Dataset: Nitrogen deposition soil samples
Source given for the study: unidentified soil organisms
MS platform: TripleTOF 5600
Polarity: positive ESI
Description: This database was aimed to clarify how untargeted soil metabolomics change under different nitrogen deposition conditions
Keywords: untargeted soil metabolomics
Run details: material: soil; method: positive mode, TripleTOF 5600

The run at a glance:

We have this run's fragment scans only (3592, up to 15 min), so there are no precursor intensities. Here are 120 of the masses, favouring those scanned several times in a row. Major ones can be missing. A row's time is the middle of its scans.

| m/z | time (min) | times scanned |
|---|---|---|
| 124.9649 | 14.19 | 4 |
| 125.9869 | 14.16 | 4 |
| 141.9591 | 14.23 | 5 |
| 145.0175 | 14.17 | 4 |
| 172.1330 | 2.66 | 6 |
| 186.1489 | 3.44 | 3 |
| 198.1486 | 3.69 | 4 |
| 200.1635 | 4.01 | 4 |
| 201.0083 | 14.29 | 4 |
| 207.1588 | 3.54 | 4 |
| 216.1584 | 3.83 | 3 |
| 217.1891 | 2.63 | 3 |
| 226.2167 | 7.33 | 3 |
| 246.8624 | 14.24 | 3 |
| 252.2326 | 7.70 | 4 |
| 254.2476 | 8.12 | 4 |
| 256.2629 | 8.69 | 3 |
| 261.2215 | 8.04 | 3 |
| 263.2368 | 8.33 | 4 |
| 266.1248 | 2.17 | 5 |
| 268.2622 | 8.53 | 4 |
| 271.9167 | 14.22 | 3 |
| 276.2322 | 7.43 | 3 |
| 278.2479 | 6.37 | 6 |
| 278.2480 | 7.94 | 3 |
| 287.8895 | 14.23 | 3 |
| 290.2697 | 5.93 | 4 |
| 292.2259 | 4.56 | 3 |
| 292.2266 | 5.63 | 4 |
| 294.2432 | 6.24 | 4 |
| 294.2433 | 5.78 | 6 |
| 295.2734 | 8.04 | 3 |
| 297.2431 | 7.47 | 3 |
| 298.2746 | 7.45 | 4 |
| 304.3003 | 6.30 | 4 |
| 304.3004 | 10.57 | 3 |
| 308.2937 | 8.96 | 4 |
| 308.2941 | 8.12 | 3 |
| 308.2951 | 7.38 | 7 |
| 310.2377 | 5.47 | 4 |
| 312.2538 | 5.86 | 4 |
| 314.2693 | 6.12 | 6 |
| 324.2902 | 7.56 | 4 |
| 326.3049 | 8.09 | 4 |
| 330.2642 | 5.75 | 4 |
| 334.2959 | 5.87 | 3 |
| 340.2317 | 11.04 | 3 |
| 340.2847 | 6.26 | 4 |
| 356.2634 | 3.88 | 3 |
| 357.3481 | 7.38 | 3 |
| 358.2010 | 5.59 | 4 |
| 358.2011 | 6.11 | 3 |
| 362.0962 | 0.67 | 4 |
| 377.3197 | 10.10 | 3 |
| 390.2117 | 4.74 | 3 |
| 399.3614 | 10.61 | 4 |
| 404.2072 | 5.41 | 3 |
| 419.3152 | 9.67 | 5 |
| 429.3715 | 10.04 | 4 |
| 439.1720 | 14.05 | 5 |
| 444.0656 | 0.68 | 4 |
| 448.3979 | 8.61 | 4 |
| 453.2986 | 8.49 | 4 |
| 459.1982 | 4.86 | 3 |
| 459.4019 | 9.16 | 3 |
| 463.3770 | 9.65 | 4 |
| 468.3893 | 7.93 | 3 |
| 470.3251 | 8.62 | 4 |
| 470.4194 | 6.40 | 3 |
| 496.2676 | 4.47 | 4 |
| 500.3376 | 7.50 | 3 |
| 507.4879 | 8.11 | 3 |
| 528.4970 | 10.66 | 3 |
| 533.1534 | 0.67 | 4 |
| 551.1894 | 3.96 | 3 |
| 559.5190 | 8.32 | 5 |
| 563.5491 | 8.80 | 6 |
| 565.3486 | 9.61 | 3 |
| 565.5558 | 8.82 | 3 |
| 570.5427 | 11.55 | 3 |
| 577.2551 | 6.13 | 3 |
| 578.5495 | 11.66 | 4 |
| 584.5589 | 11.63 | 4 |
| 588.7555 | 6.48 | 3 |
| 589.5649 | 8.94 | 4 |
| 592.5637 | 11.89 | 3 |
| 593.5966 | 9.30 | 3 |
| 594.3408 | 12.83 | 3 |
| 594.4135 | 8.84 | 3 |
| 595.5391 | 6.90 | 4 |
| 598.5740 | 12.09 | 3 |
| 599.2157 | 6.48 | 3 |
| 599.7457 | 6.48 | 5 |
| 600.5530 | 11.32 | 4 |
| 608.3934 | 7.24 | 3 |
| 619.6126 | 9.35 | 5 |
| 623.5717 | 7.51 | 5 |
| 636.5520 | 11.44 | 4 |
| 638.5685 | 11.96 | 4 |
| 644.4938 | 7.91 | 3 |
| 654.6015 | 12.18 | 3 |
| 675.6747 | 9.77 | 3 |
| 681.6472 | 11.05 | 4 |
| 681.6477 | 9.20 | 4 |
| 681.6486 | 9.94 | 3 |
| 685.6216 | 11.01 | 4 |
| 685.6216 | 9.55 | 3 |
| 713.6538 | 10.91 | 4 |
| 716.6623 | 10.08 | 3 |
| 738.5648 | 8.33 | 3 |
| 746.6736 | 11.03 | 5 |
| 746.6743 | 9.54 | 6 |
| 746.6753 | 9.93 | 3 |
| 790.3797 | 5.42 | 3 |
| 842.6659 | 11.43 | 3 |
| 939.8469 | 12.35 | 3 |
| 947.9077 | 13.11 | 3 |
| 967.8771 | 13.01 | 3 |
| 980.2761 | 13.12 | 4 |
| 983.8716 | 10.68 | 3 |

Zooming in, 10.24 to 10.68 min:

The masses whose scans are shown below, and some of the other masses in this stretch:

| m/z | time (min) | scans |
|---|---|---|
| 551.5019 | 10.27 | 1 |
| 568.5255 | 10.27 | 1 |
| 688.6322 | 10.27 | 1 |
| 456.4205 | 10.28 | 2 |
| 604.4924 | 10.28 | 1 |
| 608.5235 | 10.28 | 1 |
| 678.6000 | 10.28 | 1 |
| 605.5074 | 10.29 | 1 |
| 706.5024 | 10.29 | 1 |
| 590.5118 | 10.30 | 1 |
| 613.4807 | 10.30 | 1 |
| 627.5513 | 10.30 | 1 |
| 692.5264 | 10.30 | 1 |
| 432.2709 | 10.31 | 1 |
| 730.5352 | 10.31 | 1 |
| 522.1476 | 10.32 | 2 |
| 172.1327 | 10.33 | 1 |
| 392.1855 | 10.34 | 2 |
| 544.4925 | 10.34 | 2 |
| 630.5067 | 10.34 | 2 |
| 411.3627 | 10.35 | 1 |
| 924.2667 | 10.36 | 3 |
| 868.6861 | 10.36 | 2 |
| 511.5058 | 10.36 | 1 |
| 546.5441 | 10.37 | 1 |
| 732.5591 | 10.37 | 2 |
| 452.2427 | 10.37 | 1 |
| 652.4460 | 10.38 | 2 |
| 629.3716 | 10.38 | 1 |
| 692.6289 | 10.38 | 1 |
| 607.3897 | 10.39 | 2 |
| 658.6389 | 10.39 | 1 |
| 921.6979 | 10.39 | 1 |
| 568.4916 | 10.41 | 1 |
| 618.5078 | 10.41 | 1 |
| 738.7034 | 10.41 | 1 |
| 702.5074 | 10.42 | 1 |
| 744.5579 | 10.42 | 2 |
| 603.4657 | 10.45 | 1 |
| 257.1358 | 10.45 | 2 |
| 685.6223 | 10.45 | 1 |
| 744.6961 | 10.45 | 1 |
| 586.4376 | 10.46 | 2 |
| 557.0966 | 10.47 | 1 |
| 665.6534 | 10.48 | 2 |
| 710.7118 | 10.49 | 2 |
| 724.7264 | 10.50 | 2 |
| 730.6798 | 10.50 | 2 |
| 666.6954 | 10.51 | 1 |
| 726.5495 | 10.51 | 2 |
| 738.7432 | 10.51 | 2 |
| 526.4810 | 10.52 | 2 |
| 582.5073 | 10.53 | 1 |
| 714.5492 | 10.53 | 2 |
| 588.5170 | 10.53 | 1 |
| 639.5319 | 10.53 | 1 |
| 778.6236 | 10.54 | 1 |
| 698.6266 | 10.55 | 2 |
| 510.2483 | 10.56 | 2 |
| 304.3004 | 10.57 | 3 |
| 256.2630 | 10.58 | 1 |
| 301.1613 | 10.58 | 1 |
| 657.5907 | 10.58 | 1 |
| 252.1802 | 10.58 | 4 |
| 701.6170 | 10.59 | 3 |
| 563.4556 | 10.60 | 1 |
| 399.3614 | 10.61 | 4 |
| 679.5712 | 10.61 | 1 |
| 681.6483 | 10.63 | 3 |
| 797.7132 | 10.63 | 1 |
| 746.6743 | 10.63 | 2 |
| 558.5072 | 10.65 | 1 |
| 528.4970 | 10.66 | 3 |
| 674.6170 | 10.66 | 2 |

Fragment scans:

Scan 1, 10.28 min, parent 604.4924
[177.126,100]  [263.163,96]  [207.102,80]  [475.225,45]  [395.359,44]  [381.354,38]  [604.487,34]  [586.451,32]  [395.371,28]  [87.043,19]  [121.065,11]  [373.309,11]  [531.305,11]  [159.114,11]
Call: Best ion formula, uncertain: C37H66NO5+.
Fragment ions:
- 604.487: C37H66NO5+ (precursor)
- 395.371: C29H47+
- 381.354: C28H45+
- 373.309: C25H41O2+
- 263.163: C16H23O3+
- 207.102: C12H15O3+
- 177.126: C12H17O+
- 121.065: C8H9O+
- 87.043: C4H7O2+

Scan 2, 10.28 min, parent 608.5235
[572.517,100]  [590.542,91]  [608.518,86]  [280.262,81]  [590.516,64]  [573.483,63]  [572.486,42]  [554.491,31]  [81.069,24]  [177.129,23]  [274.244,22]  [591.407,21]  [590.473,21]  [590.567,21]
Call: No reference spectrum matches. No confident formula. Losses from the precursor: H2O to 590.516, 3 H2O to 554.491.

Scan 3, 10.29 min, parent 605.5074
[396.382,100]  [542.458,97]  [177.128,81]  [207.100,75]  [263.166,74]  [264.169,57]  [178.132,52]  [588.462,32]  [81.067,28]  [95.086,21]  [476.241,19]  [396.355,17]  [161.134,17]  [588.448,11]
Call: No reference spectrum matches. No confident formula. Fragments with one fitting formula: 161.134 C12H17+, 95.086 C7H11+.

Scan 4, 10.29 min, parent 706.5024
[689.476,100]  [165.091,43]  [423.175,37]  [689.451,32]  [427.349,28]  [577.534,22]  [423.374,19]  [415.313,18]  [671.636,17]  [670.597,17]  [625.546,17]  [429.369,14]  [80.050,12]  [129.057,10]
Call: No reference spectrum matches. No confident formula. Losses from the precursor: NH3 to 689.476. Fragments with one fitting formula: 80.050 C5H6N+.

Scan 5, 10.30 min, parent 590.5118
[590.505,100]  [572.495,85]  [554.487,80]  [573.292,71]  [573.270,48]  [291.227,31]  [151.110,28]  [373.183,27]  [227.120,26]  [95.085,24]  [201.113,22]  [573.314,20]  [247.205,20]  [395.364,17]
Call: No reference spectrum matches. No confident formula.

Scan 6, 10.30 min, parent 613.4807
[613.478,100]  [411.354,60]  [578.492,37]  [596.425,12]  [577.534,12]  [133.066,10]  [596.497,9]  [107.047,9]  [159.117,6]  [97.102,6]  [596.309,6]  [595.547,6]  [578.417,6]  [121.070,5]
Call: Best ion formula, uncertain: C39H65O5+. Another ion of the same compound would help confirm this.

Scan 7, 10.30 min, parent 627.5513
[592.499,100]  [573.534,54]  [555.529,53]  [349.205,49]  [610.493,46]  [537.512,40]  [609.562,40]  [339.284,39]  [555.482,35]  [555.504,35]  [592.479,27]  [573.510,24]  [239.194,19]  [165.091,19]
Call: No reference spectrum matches. No confident formula.

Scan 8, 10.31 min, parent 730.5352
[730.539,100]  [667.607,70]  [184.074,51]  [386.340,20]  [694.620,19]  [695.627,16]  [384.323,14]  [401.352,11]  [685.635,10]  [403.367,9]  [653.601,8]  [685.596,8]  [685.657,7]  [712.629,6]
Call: Fragments are those of a phosphatidylcholine. Mass fits PC 32:2, C40H76NO8P, as [M+H]+. Sum composition; the individual chains are not resolved.
Fragment ions:
- 730.539: C40H77NO8P+ (precursor)
- 386.340: C26H44NO+
- 184.074: C5H15NO4P+

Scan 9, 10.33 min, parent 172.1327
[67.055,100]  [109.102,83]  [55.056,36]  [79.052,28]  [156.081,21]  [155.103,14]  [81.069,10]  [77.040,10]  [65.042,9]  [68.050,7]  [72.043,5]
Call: The ion is C9H18NO2+.
Fragment ions:
- 109.102: C8H13+ (loss of CH5NO2)
- 81.069: C6H9+ (loss of C3H9NO2)
- 72.043: C3H6NO+
- 68.050: C4H6N+
- 67.055: C5H7+

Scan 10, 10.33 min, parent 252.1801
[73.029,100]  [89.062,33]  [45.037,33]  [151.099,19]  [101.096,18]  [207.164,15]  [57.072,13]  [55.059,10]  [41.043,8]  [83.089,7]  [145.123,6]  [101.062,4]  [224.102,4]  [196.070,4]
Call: The ion is C11H26NO5+. Another ion of the same compound would help confirm this.
Fragment ions:
- 145.123: C8H17O2+
- 101.096: C6H13O+
- 73.029: C3H5O2+

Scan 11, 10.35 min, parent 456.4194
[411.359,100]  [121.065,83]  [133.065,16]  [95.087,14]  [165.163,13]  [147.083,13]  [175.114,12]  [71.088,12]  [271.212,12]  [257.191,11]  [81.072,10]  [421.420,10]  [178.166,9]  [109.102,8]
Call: The ion is C31H54NO+.
Fragment ions:
- 411.359: C29H47O+ (loss of C2H7N)
- 257.191: C18H25O+
- 165.163: C12H21+
- 133.065: C9H9O+
- 121.065: C8H9O+
- 109.102: C8H13+
- 95.087: C7H11+

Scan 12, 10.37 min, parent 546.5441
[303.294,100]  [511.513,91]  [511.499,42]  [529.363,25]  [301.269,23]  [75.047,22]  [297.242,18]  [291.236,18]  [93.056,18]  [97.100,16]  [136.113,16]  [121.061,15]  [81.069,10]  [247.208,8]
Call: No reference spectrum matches. No confident formula. Fragments with one fitting formula: 136.113 C9H14N+, 97.100 C7H13+.

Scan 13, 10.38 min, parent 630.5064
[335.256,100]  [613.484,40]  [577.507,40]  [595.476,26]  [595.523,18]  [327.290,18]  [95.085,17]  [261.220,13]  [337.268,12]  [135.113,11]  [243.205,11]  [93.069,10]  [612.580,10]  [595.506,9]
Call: The ion is C39H68NO5+. Class: Glycerolipids.
Fragment ions:
- 613.484: C39H65O5+ (loss of NH3)
- 595.476: C39H63O4+ (loss of H2O + NH3)
- 335.256: C21H35O3+
- 327.290: C20H39O3+
- 261.220: C18H29O+
- 95.085: C7H11+
- 93.069: C7H9+

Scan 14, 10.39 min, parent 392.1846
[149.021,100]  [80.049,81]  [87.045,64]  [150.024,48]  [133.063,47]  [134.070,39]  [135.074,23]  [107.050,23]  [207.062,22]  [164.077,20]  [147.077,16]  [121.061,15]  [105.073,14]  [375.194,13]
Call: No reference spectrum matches. No confident formula. Fragments with one fitting formula: 107.050 C7H7O+, 87.045 C4H7O2+.

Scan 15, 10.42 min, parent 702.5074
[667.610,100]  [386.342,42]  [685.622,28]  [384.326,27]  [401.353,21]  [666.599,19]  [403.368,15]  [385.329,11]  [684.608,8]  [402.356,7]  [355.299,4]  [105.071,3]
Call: Best ion formula, uncertain: C43H69NNaO5+. Another ion of the same compound would help confirm this. Much of the strong signal is not assigned to this ion.

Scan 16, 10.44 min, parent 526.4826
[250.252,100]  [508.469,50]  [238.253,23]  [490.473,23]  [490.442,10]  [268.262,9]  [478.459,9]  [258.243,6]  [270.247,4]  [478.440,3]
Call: The ion is C32H64NO4+.
Fragment ions:
- 508.469: C32H62NO3+ (loss of H2O)
- 478.459: C31H60NO2+ (loss of CH4O2)
- 268.262: C17H34NO+
- 258.243: C15H32NO2+
- 250.252: C17H32N+
- 238.253: C16H32N+

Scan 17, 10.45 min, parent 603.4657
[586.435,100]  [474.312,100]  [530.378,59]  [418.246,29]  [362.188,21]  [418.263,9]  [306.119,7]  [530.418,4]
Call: Best ion formula, uncertain: C36H64N2O3P+. Another ion of the same compound would help confirm this.
Fragment ions:
- 586.435: C36H61NO3P+ (loss of NH3)
- 530.378: C32H53NO3P+ (loss of C4H11N)
- 474.312: C28H45NO3P+
- 362.188: C20H29NO3P+

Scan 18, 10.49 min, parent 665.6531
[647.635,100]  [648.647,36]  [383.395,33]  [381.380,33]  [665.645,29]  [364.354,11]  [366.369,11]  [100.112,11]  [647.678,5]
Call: Best ion formula, uncertain: C42H85N2O3+. Another ion of the same compound would help confirm this.

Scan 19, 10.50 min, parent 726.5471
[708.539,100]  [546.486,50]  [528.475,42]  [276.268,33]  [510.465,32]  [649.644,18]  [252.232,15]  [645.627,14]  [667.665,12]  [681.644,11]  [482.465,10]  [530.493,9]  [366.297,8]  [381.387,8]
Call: Likely the lipid HexCer 35:3;O3 (C41H75NO9, [M+H]+).
Fragment ions:
- 708.539: C41H74NO8+ (loss of H2O)
- 546.486: C35H64NO3+
- 530.493: C35H64NO2+
- 276.268: C19H34N+
- 252.232: C16H30NO+

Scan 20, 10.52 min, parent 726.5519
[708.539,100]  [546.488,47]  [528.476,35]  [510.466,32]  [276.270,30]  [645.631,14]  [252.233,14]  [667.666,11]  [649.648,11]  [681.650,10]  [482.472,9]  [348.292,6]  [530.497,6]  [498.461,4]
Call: Ion C41H76NO9+, likely [M+H]+ of C41H75NO9; structure open.
Fragment ions:
- 708.539: C41H74NO8+ (loss of H2O)
- 546.488: C35H64NO3+
- 530.497: C35H64NO2+
- 528.476: C35H62NO2+
- 482.472: C34H60N+
- 348.292: C22H38NO2+
- 276.270: C19H34N+
- 252.233: C16H30NO+

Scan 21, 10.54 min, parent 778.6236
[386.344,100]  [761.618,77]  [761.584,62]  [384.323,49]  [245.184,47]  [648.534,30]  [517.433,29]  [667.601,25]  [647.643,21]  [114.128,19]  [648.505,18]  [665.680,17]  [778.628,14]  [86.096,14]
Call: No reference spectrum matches. No confident formula. Fragments with one fitting formula: 114.128 C7H16N+, 86.096 C5H12N+.

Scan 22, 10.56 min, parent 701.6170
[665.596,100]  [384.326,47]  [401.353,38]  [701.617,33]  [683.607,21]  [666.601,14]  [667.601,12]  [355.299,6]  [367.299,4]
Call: Tentatively CCCCCCC(O)CCCCCCCCCCC(=O)NCc1cccc(CNC(=O)CCCCCCCCCCC(O)CCCCCC)c1 or a related isomer (C44H80N2O4, [M+H]+).
Fragment ions:
- 701.617: C44H81N2O4+ (precursor)
- 683.607: C44H79N2O3+ (loss of H2O)
- 665.596: C44H77N2O2+ (loss of 2 H2O)
- 401.353: C26H45N2O+
- 384.326: C26H42NO+
- 355.299: C25H39O+

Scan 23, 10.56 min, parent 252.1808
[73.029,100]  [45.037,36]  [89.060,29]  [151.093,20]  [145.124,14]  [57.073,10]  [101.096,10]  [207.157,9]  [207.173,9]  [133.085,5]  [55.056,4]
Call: [M+NH4]+ of C11H22O5; best candidate, uncertain: 2-[2-(2-butoxyethoxy)ethoxy]ethyl formate, CCCCOCCOCCOCCOC=O. Class: Carboxylic acids and derivatives.
Fragment ions:
- 145.124: C8H17O2+
- 133.085: C6H13O3+
- 101.096: C6H13O+
- 89.060: C4H9O2+
- 73.029: C3H5O2+
- 55.056: C4H7+
Chance of each structure for C11H22O5 [M+NH4]+:
- 2-[2-(2-butoxyethoxy)ethoxy]ethyl formate, CCCCOCCOCCOCCOC=O: 0.60
- other: 0.40

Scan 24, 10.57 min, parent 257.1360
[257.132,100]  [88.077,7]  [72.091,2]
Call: The ion is C11H22NaO5+. Another ion of the same compound would help confirm this.

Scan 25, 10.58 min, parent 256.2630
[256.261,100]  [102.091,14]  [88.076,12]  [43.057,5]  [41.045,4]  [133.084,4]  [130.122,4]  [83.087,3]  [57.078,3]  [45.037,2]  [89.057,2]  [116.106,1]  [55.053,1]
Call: Ion C16H34NO+, likely [M+H]+ of C16H33NO; structure open.
Fragment ions:
- 256.261: C16H34NO+ (precursor)
- 130.122: C7H16NO+
- 116.106: C6H14NO+
- 102.091: C5H12NO+
- 88.076: C4H10NO+
- 55.053: C4H7+

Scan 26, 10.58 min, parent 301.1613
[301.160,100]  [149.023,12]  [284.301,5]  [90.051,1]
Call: Best ion formula, uncertain: C13H26NaO6+. Another ion of the same compound would help confirm this.

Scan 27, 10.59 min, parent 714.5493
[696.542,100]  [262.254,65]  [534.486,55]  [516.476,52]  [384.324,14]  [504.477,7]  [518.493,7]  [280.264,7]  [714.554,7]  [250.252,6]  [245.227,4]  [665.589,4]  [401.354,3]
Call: Tentatively the lipid HexCer 34:2;O3 (C40H75NO9, [M+H]+). A better scan would help confirm this.
Fragment ions:
- 714.554: C40H76NO9+ (precursor)
- 696.542: C40H74NO8+ (loss of H2O)
- 534.486: C34H64NO3+
- 518.493: C34H64NO2+
- 516.476: C34H62NO2+
- 504.477: C33H62NO2+
- 384.324: C26H42NO+
- 280.264: C18H34NO+
- 262.254: C18H32N+
- 250.252: C17H32N+

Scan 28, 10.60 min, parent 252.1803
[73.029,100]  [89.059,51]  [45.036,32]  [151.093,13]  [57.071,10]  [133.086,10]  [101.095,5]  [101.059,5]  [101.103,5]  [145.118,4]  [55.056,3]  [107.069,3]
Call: [M+NH4]+ of C11H22O5; best candidate, uncertain: 2-[2-(2-butoxyethoxy)ethoxy]ethyl formate, CCCCOCCOCCOCCOC=O.
Fragment ions:
- 133.086: C6H13O3+
- 101.095: C6H13O+
- 101.059: C5H9O2+
- 89.059: C4H9O2+
- 73.029: C3H5O2+
- 57.071: C4H9+
Chance of each structure for C11H22O5 [M+NH4]+:
- 2-[2-(2-butoxyethoxy)ethoxy]ethyl formate, CCCCOCCOCCOCCOC=O: 0.60
- other: 0.40

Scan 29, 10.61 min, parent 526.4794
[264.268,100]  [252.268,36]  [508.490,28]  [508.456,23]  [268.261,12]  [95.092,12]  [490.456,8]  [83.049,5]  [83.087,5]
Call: Best ion formula, uncertain: C32H64NO4+.
Fragment ions:
- 268.261: C17H34NO+
- 264.268: C18H34N+
- 252.268: C17H34N+
- 83.087: C6H11+
- 83.049: C5H7O+

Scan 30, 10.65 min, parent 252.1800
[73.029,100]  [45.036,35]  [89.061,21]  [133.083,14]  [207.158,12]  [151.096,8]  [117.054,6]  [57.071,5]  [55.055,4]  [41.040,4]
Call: [M+NH4]+ of C11H22O5; best candidate, uncertain: 2-[2-(2-butoxyethoxy)ethoxy]ethyl formate, CCCCOCCOCCOCCOC=O. Class: Carboxylic acids and derivatives.
Fragment ions:
- 207.158: C10H23O4+ (loss of CH3NO)
- 151.096: C6H15O4+
- 117.054: C5H9O3+
- 73.029: C3H5O2+
- 57.071: C4H9+
- 55.055: C4H7+
Chance of each structure for C11H22O5 [M+NH4]+:
- 2-[2-(2-butoxyethoxy)ethoxy]ethyl formate, CCCCOCCOCCOCCOC=O: 0.60
- other: 0.40

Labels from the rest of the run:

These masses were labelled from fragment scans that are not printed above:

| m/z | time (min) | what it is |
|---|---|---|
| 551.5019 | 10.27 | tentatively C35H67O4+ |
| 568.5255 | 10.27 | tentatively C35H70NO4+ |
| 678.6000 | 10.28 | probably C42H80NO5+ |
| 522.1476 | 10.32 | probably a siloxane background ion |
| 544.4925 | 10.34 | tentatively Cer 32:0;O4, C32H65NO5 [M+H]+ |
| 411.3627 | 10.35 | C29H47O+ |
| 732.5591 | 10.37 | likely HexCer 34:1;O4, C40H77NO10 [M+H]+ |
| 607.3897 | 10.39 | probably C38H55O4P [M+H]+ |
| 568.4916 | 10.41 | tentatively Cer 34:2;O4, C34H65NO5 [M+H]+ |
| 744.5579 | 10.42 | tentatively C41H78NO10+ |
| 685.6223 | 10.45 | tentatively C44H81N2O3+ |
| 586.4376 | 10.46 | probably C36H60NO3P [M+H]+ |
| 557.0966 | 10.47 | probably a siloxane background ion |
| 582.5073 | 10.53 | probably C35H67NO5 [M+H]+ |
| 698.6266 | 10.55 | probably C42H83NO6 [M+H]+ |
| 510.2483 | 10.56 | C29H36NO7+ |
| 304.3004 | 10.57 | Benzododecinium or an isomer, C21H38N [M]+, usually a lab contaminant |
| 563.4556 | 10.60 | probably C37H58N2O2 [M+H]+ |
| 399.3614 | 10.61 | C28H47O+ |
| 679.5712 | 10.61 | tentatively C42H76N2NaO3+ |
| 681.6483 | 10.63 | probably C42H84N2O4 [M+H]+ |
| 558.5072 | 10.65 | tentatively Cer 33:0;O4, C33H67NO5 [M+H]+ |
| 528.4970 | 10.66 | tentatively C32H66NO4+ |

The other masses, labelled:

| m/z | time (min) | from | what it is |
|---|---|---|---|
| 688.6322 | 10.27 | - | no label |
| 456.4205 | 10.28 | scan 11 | C31H54NO+ |
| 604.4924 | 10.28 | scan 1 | tentatively C37H66NO5+ |
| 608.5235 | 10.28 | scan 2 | no label |
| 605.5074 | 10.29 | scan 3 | no label |
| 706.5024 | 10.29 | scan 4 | no label |
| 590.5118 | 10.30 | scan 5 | no label |
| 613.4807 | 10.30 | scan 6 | tentatively C39H65O5+ |
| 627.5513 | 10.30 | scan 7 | no label |
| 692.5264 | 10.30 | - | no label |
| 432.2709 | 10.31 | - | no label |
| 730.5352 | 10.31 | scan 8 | PC 32:2, C40H76NO8P [M+H]+ |
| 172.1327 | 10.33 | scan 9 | C9H18NO2+ |
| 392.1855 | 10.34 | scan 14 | no label |
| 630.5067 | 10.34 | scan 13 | C39H68NO5+ |
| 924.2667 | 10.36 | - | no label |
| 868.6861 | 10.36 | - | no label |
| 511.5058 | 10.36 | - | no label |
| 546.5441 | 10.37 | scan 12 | no label |
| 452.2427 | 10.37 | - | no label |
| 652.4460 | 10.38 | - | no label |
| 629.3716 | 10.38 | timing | probably [M+Na]+ of the molecule that gives 607.3897 (C38H55O4P) |
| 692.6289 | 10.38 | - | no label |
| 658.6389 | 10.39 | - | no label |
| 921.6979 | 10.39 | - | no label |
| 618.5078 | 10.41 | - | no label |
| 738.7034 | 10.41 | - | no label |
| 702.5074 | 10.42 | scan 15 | tentatively C43H69NNaO5+ (the spectrum may be mixed) |
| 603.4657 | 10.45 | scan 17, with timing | probably [M+NH4]+ of the molecule that gives 586.4376 (C36H60NO3P) |
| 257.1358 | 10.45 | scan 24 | probably C11H22NaO5+ |
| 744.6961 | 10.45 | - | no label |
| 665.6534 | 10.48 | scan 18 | tentatively C42H85N2O3+ |
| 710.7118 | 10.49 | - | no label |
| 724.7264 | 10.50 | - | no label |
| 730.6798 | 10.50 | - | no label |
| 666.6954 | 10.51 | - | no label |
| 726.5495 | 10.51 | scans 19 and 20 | likely HexCer 35:3;O3, C41H75NO9 [M+H]+ |
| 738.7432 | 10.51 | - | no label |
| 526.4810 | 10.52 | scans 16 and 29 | C32H64NO4+ |
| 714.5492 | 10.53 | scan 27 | tentatively HexCer 34:2;O3, C40H75NO9 [M+H]+ |
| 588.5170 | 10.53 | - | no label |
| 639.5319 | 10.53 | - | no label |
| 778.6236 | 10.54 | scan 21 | no label |
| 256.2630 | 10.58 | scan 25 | probably C16H33NO [M+H]+ |
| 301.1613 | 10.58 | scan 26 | tentatively C13H26NaO6+ |
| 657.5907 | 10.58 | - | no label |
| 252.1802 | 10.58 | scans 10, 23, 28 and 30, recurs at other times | tentatively 2-[2-(2-butoxyethoxy)ethoxy]ethyl formate, C11H22O5 [M+NH4]+, usually a lab contaminant (perhaps background, or a peak's tail) |
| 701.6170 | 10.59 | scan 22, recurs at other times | tentatively CCCCCCC(O)CCCCCCCCCCC(=O)NCc1cccc(CNC(=O)CCCCCCCCCCC(O)CCCCCC)c1 or an isomer, C44H80N2O4 [M+H]+, usually a lab contaminant (perhaps background, or a peak's tail) |
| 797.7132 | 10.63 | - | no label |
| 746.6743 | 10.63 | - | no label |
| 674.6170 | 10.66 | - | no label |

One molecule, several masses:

- At 10.39 min, 2 masses probably come from one molecule, C38H55O4P: 607.3897 [M+H]+ and 629.3716 [M+Na]+.
- At 10.46 min, 2 masses probably come from one molecule, C36H60NO3P: 586.4376 [M+H]+ and 603.4657 [M+NH4]+.